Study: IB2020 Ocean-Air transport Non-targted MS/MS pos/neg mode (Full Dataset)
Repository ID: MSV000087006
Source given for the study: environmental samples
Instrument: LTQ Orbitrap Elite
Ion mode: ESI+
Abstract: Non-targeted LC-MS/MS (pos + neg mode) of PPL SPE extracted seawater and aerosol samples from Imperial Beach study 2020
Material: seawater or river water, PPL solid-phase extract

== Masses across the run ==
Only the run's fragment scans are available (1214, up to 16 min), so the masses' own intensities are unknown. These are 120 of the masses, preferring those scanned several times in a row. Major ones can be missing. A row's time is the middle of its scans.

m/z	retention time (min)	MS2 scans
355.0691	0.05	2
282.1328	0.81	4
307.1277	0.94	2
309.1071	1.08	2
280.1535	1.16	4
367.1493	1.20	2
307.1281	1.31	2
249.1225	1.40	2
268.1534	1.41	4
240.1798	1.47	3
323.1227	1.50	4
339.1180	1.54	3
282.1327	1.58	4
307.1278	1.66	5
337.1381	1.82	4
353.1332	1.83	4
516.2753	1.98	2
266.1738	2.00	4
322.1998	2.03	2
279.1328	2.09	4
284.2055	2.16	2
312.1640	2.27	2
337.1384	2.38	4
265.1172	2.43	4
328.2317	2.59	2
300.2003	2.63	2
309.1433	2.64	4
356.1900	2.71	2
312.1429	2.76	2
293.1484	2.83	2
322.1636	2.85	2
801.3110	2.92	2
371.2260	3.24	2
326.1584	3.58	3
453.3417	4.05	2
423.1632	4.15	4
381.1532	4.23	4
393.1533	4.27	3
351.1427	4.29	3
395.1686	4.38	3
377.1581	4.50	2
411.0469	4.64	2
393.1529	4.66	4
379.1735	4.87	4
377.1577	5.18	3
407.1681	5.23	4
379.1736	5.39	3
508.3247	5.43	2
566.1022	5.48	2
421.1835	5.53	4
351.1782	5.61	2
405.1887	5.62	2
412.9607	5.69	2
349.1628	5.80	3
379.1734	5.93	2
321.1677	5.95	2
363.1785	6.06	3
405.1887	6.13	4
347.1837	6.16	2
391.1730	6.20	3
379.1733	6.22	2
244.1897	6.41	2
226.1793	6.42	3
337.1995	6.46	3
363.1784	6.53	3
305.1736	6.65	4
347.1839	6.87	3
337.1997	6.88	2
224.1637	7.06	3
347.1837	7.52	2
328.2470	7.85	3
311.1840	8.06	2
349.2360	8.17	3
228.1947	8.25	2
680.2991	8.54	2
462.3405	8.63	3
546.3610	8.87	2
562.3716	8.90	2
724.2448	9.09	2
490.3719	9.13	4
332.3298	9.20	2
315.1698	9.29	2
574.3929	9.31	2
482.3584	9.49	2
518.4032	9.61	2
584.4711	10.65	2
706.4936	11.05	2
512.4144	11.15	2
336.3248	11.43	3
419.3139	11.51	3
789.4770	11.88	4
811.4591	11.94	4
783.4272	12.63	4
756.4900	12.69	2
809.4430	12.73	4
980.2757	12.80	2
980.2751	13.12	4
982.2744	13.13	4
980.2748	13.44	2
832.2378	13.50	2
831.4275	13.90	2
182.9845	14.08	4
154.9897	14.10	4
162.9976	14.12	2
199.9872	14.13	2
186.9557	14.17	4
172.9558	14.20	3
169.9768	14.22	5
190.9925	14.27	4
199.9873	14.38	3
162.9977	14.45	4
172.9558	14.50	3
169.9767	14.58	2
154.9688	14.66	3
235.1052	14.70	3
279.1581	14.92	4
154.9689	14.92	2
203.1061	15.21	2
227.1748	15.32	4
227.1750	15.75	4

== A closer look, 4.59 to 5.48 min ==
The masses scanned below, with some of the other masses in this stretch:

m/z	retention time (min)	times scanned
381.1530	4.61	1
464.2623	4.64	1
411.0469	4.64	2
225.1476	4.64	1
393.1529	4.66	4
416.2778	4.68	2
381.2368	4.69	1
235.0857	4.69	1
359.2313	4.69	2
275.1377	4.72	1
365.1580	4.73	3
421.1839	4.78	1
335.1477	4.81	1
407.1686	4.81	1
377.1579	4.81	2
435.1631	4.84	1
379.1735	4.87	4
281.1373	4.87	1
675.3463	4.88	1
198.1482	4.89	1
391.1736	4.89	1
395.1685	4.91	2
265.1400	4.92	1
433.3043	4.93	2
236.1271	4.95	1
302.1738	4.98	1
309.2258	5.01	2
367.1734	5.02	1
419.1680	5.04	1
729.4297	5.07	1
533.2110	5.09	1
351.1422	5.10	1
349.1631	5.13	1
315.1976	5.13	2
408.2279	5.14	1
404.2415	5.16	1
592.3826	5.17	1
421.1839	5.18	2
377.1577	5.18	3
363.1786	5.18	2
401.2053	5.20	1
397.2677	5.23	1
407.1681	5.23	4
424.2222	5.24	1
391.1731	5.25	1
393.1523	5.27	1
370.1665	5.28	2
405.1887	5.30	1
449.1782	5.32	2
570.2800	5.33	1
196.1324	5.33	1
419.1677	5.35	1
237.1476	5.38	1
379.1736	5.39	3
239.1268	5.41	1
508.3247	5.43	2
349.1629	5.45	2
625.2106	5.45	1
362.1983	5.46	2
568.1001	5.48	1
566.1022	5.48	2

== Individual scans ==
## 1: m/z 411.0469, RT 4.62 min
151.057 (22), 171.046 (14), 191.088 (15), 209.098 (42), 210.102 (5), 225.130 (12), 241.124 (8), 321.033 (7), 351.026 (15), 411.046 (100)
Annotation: Losses from the precursor: C2H4O2 to 351.026. Candidate ion formulas, none certain: C16H20BrN4O2S+ 0.33.

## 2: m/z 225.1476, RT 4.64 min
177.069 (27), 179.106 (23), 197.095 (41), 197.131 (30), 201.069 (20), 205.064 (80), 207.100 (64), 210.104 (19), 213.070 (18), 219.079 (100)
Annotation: The ion is C13H21O3+. A better scan would help confirm this.

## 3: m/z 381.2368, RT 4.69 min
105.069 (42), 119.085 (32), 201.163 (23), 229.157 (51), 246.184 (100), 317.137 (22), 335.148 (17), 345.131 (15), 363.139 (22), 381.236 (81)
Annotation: By mass alone: 119.085 C9H11+, 105.069 C8H9+. Candidate ion formulas, none certain: C20H33N2O5+ 0.35.

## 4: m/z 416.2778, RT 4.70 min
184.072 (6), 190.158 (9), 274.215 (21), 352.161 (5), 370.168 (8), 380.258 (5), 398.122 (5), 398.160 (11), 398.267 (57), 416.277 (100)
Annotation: Ion C25H38NO4+, likely [M+H]+ of C25H37NO4; structure open. Estimated probability 0.75.
Peak formulas, by exact mass: 416.277 = C25H38NO4+ (precursor) | 398.267 = C25H36NO3+ (H2O lost) | 274.215 = C18H28NO+ (C7H10O3 lost) | 190.158 = C13H20N+
Ranked candidates for C25H37NO4 [M+H]+: Salmeterol, OCc1cc(C(O)CNCCCCCCOCCCCc2ccccc2)ccc1O 9% | Phomacin C, CC1=CC2C=C(C)C(C)C3C(CC(C)C)NC(=O)C23C(=O)C=CC(O)CC(CO)C1 3% | none of these 88%

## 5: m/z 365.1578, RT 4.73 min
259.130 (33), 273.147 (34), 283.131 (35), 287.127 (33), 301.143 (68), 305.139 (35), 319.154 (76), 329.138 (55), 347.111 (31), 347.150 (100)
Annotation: Not annotated.

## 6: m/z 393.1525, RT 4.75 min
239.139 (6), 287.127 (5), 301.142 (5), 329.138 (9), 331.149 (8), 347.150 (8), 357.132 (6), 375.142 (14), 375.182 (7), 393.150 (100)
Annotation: Ion C20H25O8+, likely [M+H]+ of C20H24O8; structure open.

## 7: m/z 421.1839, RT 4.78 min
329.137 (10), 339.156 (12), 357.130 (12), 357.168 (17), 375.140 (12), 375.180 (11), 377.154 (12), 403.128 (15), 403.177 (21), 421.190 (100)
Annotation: Losses from the precursor: C2H6O to 375.140, CH2O2 + H2O to 357.168.

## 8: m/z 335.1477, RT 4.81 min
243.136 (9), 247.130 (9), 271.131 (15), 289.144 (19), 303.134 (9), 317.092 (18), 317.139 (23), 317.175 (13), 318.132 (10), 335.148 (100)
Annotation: Best ion formula, uncertain: C18H23O6+. Possibly formed in the source.

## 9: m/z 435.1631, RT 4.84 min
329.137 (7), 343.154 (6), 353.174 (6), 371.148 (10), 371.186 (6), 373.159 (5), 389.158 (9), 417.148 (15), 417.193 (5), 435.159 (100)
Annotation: Losses from the precursor: CH2O2 to 389.158.

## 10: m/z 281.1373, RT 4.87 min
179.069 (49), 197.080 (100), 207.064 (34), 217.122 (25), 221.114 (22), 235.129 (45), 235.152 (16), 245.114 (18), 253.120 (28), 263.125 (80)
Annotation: Ion C15H21O5+, likely [M+H]+ of C15H20O5; structure open.

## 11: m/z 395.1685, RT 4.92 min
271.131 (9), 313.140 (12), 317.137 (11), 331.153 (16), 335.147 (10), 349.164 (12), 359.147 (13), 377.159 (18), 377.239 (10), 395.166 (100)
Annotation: Ion C20H27O8+, likely [M+H]+ of C20H26O8; structure open. A better scan would help confirm this. Estimated probability 0.77.
Peak formulas, by exact mass: 395.166 = C20H27O8+ (precursor) | 359.147 = C20H23O6+ (2 H2O lost) | 335.147 = C18H23O6+ (C2H4O2 lost) | 317.137 = C18H21O5+ (C2H6O3 lost) | 313.140 = C19H21O4+ | 271.131 = C17H19O3+ (C3H8O5 lost)

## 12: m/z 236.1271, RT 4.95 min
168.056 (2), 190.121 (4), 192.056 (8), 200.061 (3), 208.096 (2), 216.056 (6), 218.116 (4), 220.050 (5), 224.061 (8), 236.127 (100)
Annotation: Ion C13H18NO3+, likely [M+H]+ of C13H17NO3; structure open.

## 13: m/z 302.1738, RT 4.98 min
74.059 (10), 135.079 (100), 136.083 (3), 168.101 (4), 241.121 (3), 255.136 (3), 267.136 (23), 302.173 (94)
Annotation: The ion is C18H24NO3+. Estimated probability 1.00.
Peak formulas, by exact mass: 302.173 = C18H24NO3+ (precursor) | 267.136 = C18H19O2+ (H2O + NH3 lost) | 135.079 = C9H11O+ (C9H13NO2 lost) | 74.059 = C3H8NO+

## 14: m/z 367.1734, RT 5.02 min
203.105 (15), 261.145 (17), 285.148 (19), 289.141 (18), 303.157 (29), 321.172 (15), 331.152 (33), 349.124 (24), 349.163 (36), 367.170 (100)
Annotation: Ion C19H27O7+, likely [M+H]+ of C19H26O7; structure open. Estimated probability 0.84.
Peak formulas, by exact mass: 367.170 = C19H27O7+ (precursor) | 331.152 = C19H23O5+ (2 H2O lost) | 303.157 = C18H23O4+ (CH2O2 + H2O lost) | 289.141 = C17H21O4+ (C2H6O3 lost) | 203.105 = C13H15O2+ (C6H12O5 lost)

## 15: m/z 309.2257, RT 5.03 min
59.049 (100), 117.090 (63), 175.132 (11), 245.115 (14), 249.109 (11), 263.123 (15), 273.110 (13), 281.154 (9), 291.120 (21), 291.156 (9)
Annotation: [M+H]+ of C15H32O6; probably PPG (5), CC(O)COC(C)COC(C)COC(C)COC(C)CO or a near isomer. Estimated probability 0.76. Class: Organooxygen compounds.
Peak formulas, by exact mass: 175.132 = C9H19O3+ (C6H14O3 lost) | 117.090 = C6H13O2+ (C9H20O4 lost) | 59.049 = C3H7O+
Ranked candidates for C15H32O6 [M+H]+: PPG (5), CC(O)COC(C)COC(C)COC(C)COC(C)CO 42% | none of these 58%

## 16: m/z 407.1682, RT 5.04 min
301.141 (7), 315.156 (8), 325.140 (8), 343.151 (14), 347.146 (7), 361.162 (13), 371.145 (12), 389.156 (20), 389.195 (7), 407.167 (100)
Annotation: Ion C21H27O8+, likely [M+H]+ of C21H26O8; structure open. Estimated probability 0.76.
Peak formulas, by exact mass: 407.167 = C21H27O8+ (precursor) | 389.156 = C21H25O7+ (H2O lost) | 361.162 = C20H25O6+ (CH2O2 lost) | 347.146 = C19H23O6+ (C2H4O2 lost) | 343.151 = C20H23O5+ (CH2O2 + H2O lost) | 315.156 = C19H23O4+ (C2H4O4 lost) | 301.141 = C18H21O4+ (C3H6O4 lost)

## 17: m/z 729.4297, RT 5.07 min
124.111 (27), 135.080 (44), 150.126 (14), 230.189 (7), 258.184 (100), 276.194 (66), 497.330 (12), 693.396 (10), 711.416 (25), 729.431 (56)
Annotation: Losses from the precursor: H2O to 711.416. By mass alone: 135.080 C9H11O+, 124.111 C8H14N+.

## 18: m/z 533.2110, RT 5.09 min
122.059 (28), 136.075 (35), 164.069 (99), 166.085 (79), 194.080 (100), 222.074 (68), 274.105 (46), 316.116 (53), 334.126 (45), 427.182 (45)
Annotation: Ion C26H33N2O10+, likely [M+H]+ of C26H32N2O10; structure open. Estimated probability 0.78.
Peak formulas, by exact mass: 427.182 = C23H27N2O6+ (C3H6O4 lost) | 334.126 = C17H20NO6+ (C9H13NO4 lost) | 316.116 = C17H18NO5+ | 274.105 = C15H16NO4+ | 222.074 = C11H12NO4+ | 194.080 = C10H12NO3+ | 166.085 = C9H12NO2+ | 164.069 = C9H10NO2+ | 136.075 = C8H10NO+ | 122.059 = C7H8NO+
Ranked candidates for C26H32N2O10 [M+H]+: COC(=O)CN(CC(=O)OC)c1ccccc1OCCOc1ccccc1N(CC(=O)OC)CC(=O)OC 41% | none of these 59%

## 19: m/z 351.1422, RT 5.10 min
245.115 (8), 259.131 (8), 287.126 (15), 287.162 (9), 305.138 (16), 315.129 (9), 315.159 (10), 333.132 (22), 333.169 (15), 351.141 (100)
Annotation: Ion C18H23O7+, likely [M+H]+ of C18H22O7; structure open.

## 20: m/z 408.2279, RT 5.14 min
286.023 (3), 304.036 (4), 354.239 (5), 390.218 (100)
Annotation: Ion C23H35ClNO3+, likely [M+H]+ of C23H34ClNO3; structure open. A better scan would help confirm this. Estimated probability 0.75.
Peak formulas, by exact mass: 390.218 = C23H33ClNO2+ (H2O lost)
Ranked candidates for C23H34ClNO3 [M+H]+: Pinnarine, CC1=CCC2CCCC3(CCCC3C(C)C=CC(O)C=C(Cl)CCOC1=O)N2 8% | CCCCCC(O)c1ccc(N2CCC(Cl)C2CC=CCCCC(=O)O)cc1 6% | none of these 86%

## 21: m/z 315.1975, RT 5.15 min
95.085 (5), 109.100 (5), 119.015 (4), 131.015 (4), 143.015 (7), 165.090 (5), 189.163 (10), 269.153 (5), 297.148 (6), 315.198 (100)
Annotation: By mass alone: 109.100 C8H13+, 95.085 C7H11+.

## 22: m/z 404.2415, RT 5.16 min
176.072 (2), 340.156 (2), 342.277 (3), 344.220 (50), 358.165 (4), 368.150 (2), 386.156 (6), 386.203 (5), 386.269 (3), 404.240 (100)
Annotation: The ion is C23H34NO5+. A better scan would help confirm this. Estimated probability 0.97.
Peak formulas, by exact mass: 404.240 = C23H34NO5+ (precursor) | 344.220 = C21H30NO3+ (C2H4O2 lost)

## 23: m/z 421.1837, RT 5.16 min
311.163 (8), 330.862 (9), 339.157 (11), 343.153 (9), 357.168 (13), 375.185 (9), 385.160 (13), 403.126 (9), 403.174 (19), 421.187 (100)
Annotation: Losses from the precursor: CH2O2 + H2O to 357.168.

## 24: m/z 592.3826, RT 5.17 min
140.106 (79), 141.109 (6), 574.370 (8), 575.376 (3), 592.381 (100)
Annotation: The ion is C33H54NO8+. Estimated probability 0.91.
Peak formulas, by exact mass: 592.381 = C33H54NO8+ (precursor) | 574.370 = C33H52NO7+ (H2O lost) | 140.106 = C8H14NO+

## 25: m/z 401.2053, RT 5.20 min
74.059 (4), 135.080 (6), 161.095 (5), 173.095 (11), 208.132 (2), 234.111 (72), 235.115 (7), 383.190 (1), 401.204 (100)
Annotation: Ion C22H29N2O5+, likely [M+H]+ of C22H28N2O5; structure open. Estimated probability 0.87.
Peak formulas, by exact mass: 401.204 = C22H29N2O5+ (precursor) | 234.111 = C13H16NO3+ (C9H13NO2 lost) | 173.095 = C12H13O+ | 161.095 = C11H13O+ | 135.080 = C9H11O+ | 74.059 = C3H8NO+
Ranked candidates for C22H28N2O5 [M+H]+: CC(Cc1ccc(OCC2CNC(=O)O2)cc1)NCC(O)COc1ccccc1 (in silico) 20% | none of these 80%

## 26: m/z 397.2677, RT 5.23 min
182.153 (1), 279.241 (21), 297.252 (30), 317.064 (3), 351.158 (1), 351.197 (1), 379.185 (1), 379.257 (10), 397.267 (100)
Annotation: Best ion formula, uncertain: C21H37N2O5+. Estimated probability 0.57.
Peak formulas, by exact mass: 397.267 = C21H37N2O5+ (precursor) | 379.257 = C21H35N2O4+ (H2O lost) | 297.252 = C17H33N2O2+ (C4H4O3 lost) | 279.241 = C17H31N2O+ (C4H6O4 lost)

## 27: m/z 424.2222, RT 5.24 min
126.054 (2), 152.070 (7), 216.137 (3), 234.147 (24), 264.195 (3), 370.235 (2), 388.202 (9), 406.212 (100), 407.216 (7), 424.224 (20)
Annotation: Ion C23H35ClNO4+, likely [M+H]+ of C23H34ClNO4; structure open. A better scan would help confirm this. Estimated probability 0.83.
Peak formulas, by exact mass: 424.224 = C23H35ClNO4+ (precursor) | 406.212 = C23H33ClNO3+ (H2O lost) | 234.147 = C14H20NO2+ (C9H15ClO2 lost) | 152.070 = C8H10NO2+

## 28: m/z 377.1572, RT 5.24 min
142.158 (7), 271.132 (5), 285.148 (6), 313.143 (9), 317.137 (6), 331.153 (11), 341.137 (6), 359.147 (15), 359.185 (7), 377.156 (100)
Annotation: Ion C20H25O7+, likely [M+H]+ of C20H24O7; structure open.

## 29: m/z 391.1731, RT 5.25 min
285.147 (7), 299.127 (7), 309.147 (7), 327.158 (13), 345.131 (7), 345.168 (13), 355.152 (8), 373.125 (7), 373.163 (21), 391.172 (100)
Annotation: Ion C21H27O7+, likely [M+H]+ of C21H26O7; structure open. Estimated probability 0.91.
Peak formulas, by exact mass: 391.172 = C21H27O7+ (precursor) | 355.152 = C21H23O5+ (2 H2O lost) | 345.168 = C20H25O5+ (CH2O2 lost) | 345.131 = C19H21O6+ (C2H6O lost) | 327.158 = C20H23O4+ (CH2O2 + H2O lost) | 309.147 = C20H21O3+ | 299.127 = C18H19O4+ (C3H8O3 lost) | 285.147 = C18H21O3+ (C3H6O4 lost)

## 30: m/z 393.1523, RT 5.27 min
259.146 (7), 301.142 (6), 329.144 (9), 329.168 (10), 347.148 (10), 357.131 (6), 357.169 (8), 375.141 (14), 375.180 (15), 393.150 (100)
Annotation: The ion is C20H25O8+.

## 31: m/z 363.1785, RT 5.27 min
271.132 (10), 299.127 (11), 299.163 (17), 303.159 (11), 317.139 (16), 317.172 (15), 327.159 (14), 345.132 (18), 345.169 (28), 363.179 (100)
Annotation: Ion C20H27O6+, likely [M+H]+ of C20H26O6; structure open. Estimated probability 0.94.
Peak formulas, by exact mass: 363.179 = C20H27O6+ (precursor) | 317.172 = C19H25O4+ (CH2O2 lost) | 299.163 = C19H23O3+ (CH2O2 + H2O lost) | 271.132 = C17H19O3+ (C3H8O3 lost)

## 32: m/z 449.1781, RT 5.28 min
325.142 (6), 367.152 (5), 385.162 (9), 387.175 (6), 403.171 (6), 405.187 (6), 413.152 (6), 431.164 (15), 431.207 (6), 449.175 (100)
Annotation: Best ion formula, uncertain: C23H29O9+. A better scan would help confirm this. Estimated probability 0.90.
Peak formulas, by exact mass: 449.175 = C23H29O9+ (precursor) | 405.187 = C22H29O7+ (CO2 lost) | 385.162 = C22H25O6+ (CH2O2 + H2O lost) | 367.152 = C22H23O5+ | 325.142 = C20H21O4+ (C3H8O5 lost)

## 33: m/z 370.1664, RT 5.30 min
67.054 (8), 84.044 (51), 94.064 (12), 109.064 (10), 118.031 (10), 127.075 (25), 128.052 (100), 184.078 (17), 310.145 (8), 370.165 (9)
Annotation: Ion C18H28NO5S+, likely [M+H]+ of C18H27NO5S; structure open. Estimated probability 0.84.
Peak formulas, by exact mass: 370.165 = C18H28NO5S+ (precursor) | 310.145 = C16H24NO3S+ (C2H4O2 lost) | 184.078 = C9H14NOS+ (C9H14O4 lost) | 128.052 = C6H10NS+ | 127.075 = C7H11O2+ | 118.031 = C4H8NOS+ | 109.064 = C7H9O+ | 94.064 = C6H8N+ | 84.044 = C4H6NO+ | 67.054 = C5H7+

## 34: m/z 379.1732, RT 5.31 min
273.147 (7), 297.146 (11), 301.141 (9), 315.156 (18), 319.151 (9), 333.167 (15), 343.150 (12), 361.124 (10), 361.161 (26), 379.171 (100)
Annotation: Ion C20H27O7+, likely [M+H]+ of C20H26O7; structure open. Estimated probability 0.95.
Peak formulas, by exact mass: 379.171 = C20H27O7+ (precursor) | 361.161 = C20H25O6+ (H2O lost) | 333.167 = C19H25O5+ (CH2O2 lost) | 319.151 = C18H23O5+ (C2H4O2 lost) | 315.156 = C19H23O4+ (CH2O2 + H2O lost) | 301.141 = C18H21O4+ (C2H6O3 lost) | 297.146 = C19H21O3+ | 273.147 = C17H21O3+ (C3H6O4 lost)

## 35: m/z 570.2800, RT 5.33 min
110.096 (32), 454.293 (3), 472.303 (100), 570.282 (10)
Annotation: Losses from the precursor: H3PO4 to 472.303. Candidate ion formulas, none certain: C28H45NO9P+ 0.72. The first would be C28H44NO9P as [M+H]+. If C28H45NO9P+: peaks explained: 472.303 C28H42NO5+, 110.096 C7H12N+.

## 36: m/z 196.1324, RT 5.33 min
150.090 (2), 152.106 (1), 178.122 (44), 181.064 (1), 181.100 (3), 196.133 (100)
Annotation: The ion is C11H18NO2+. Estimated probability 1.00.
Peak formulas, by exact mass: 196.133 = C11H18NO2+ (precursor) | 178.122 = C11H16NO+ (H2O lost) | 150.090 = C9H12NO+ (C2H6O lost)

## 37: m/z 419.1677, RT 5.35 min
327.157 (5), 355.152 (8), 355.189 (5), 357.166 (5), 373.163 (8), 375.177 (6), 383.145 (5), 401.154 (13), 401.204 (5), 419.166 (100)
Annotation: Best ion formula, uncertain: C22H27O8+. A better scan would help confirm this.

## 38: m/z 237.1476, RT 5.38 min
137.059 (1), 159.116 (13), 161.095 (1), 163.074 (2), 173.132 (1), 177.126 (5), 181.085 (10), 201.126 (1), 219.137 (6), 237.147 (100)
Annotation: The ion is C14H21O3+. Estimated probability 1.00.
Peak formulas, by exact mass: 237.147 = C14H21O3+ (precursor) | 219.137 = C14H19O2+ (H2O lost) | 201.126 = C14H17O+ (2 H2O lost) | 181.085 = C10H13O3+ (C4H8 lost) | 177.126 = C12H17O+ (C2H4O2 lost) | 173.132 = C13H17+ (CH2O2 + H2O lost) | 163.074 = C10H11O2+ (C4H10O lost) | 161.095 = C11H13O+ (C3H8O2 lost) | 159.116 = C12H15+ (C2H6O3 lost) | 137.059 = C8H9O2+ (C6H12O lost)

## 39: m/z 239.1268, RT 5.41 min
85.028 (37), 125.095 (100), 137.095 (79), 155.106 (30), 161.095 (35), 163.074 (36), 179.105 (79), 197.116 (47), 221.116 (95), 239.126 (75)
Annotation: Ion C13H19O4+, likely [M+H]+ of C13H18O4; structure open. Estimated probability 0.94.
Peak formulas, by exact mass: 239.126 = C13H19O4+ (precursor) | 221.116 = C13H17O3+ (H2O lost) | 197.116 = C11H17O3+ (C2H2O lost) | 179.105 = C11H15O2+ (C2H4O2 lost) | 163.074 = C10H11O2+ (C3H8O2 lost) | 161.095 = C11H13O+ (C2H6O3 lost) | 155.106 = C9H15O2+ (C4H4O2 lost) | 137.095 = C9H13O+ (C4H6O3 lost) | 125.095 = C8H13O+ (C5H6O3 lost) | 85.028 = C4H5O2+ (C9H14O2 lost)

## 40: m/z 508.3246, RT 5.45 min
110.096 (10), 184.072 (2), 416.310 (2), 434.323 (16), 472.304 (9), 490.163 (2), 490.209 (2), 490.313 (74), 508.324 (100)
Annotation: The ion is C28H46NO7+. Estimated probability 1.00.
Peak formulas, by exact mass: 508.324 = C28H46NO7+ (precursor) | 490.313 = C28H44NO6+ (H2O lost) | 472.304 = C28H42NO5+ (2 H2O lost) | 434.323 = C26H44NO4+ (C2H2O3 lost) | 110.096 = C7H12N+

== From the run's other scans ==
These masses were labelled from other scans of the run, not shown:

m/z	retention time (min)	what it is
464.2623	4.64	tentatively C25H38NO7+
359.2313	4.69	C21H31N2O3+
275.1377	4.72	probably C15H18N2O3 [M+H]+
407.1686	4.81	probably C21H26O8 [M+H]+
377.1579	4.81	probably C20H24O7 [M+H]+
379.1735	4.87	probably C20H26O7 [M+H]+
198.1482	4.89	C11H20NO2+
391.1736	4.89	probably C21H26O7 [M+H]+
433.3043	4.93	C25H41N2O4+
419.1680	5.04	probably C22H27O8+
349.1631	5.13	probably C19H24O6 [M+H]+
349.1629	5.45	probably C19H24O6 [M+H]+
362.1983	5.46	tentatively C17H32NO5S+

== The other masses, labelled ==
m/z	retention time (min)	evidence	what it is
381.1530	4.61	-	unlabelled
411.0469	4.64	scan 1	unlabelled
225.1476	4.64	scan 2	probably C13H21O3+
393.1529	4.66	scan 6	probably C20H24O8 [M+H]+
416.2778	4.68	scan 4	probably C25H37NO4 [M+H]+
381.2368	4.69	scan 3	unlabelled
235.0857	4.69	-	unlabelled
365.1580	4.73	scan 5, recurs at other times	unlabelled (perhaps background, or a peak's tail)
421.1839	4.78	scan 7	unlabelled
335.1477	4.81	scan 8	tentatively C18H23O6+
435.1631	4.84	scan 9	unlabelled
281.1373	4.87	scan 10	probably C15H20O5 [M+H]+
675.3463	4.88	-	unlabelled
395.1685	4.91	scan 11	probably C20H26O8 [M+H]+
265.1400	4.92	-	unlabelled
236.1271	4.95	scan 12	probably C13H17NO3 [M+H]+
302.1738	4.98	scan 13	C18H24NO3+
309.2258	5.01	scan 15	likely PPG (5) or an isomer, C15H32O6 [M+H]+, usually a lab contaminant
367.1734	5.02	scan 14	probably C19H26O7 [M+H]+
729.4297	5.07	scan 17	unlabelled
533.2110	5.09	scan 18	probably C26H32N2O10 [M+H]+
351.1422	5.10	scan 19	probably C18H22O7 [M+H]+
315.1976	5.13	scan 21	unlabelled
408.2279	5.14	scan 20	probably C23H34ClNO3 [M+H]+
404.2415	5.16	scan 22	probably C23H34NO5+
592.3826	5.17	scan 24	C33H54NO8+
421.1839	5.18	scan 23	unlabelled
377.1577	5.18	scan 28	probably C20H24O7 [M+H]+
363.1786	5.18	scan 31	probably C20H26O6 [M+H]+
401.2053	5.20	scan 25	probably C22H28N2O5 [M+H]+
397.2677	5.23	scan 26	tentatively C21H37N2O5+
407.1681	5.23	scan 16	probably C21H26O8 [M+H]+
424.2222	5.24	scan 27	probably C23H34ClNO4 [M+H]+
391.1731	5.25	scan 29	probably C21H26O7 [M+H]+
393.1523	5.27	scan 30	probably C20H25O8+
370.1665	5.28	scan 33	probably C18H27NO5S [M+H]+
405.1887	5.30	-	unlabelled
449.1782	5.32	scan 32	tentatively C23H29O9+
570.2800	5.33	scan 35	unlabelled
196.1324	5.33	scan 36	C11H18NO2+
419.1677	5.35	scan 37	tentatively C22H27O8+
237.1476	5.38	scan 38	C14H21O3+
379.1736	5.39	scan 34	probably C20H26O7 [M+H]+
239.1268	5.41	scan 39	probably C13H18O4 [M+H]+
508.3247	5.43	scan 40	C28H46NO7+
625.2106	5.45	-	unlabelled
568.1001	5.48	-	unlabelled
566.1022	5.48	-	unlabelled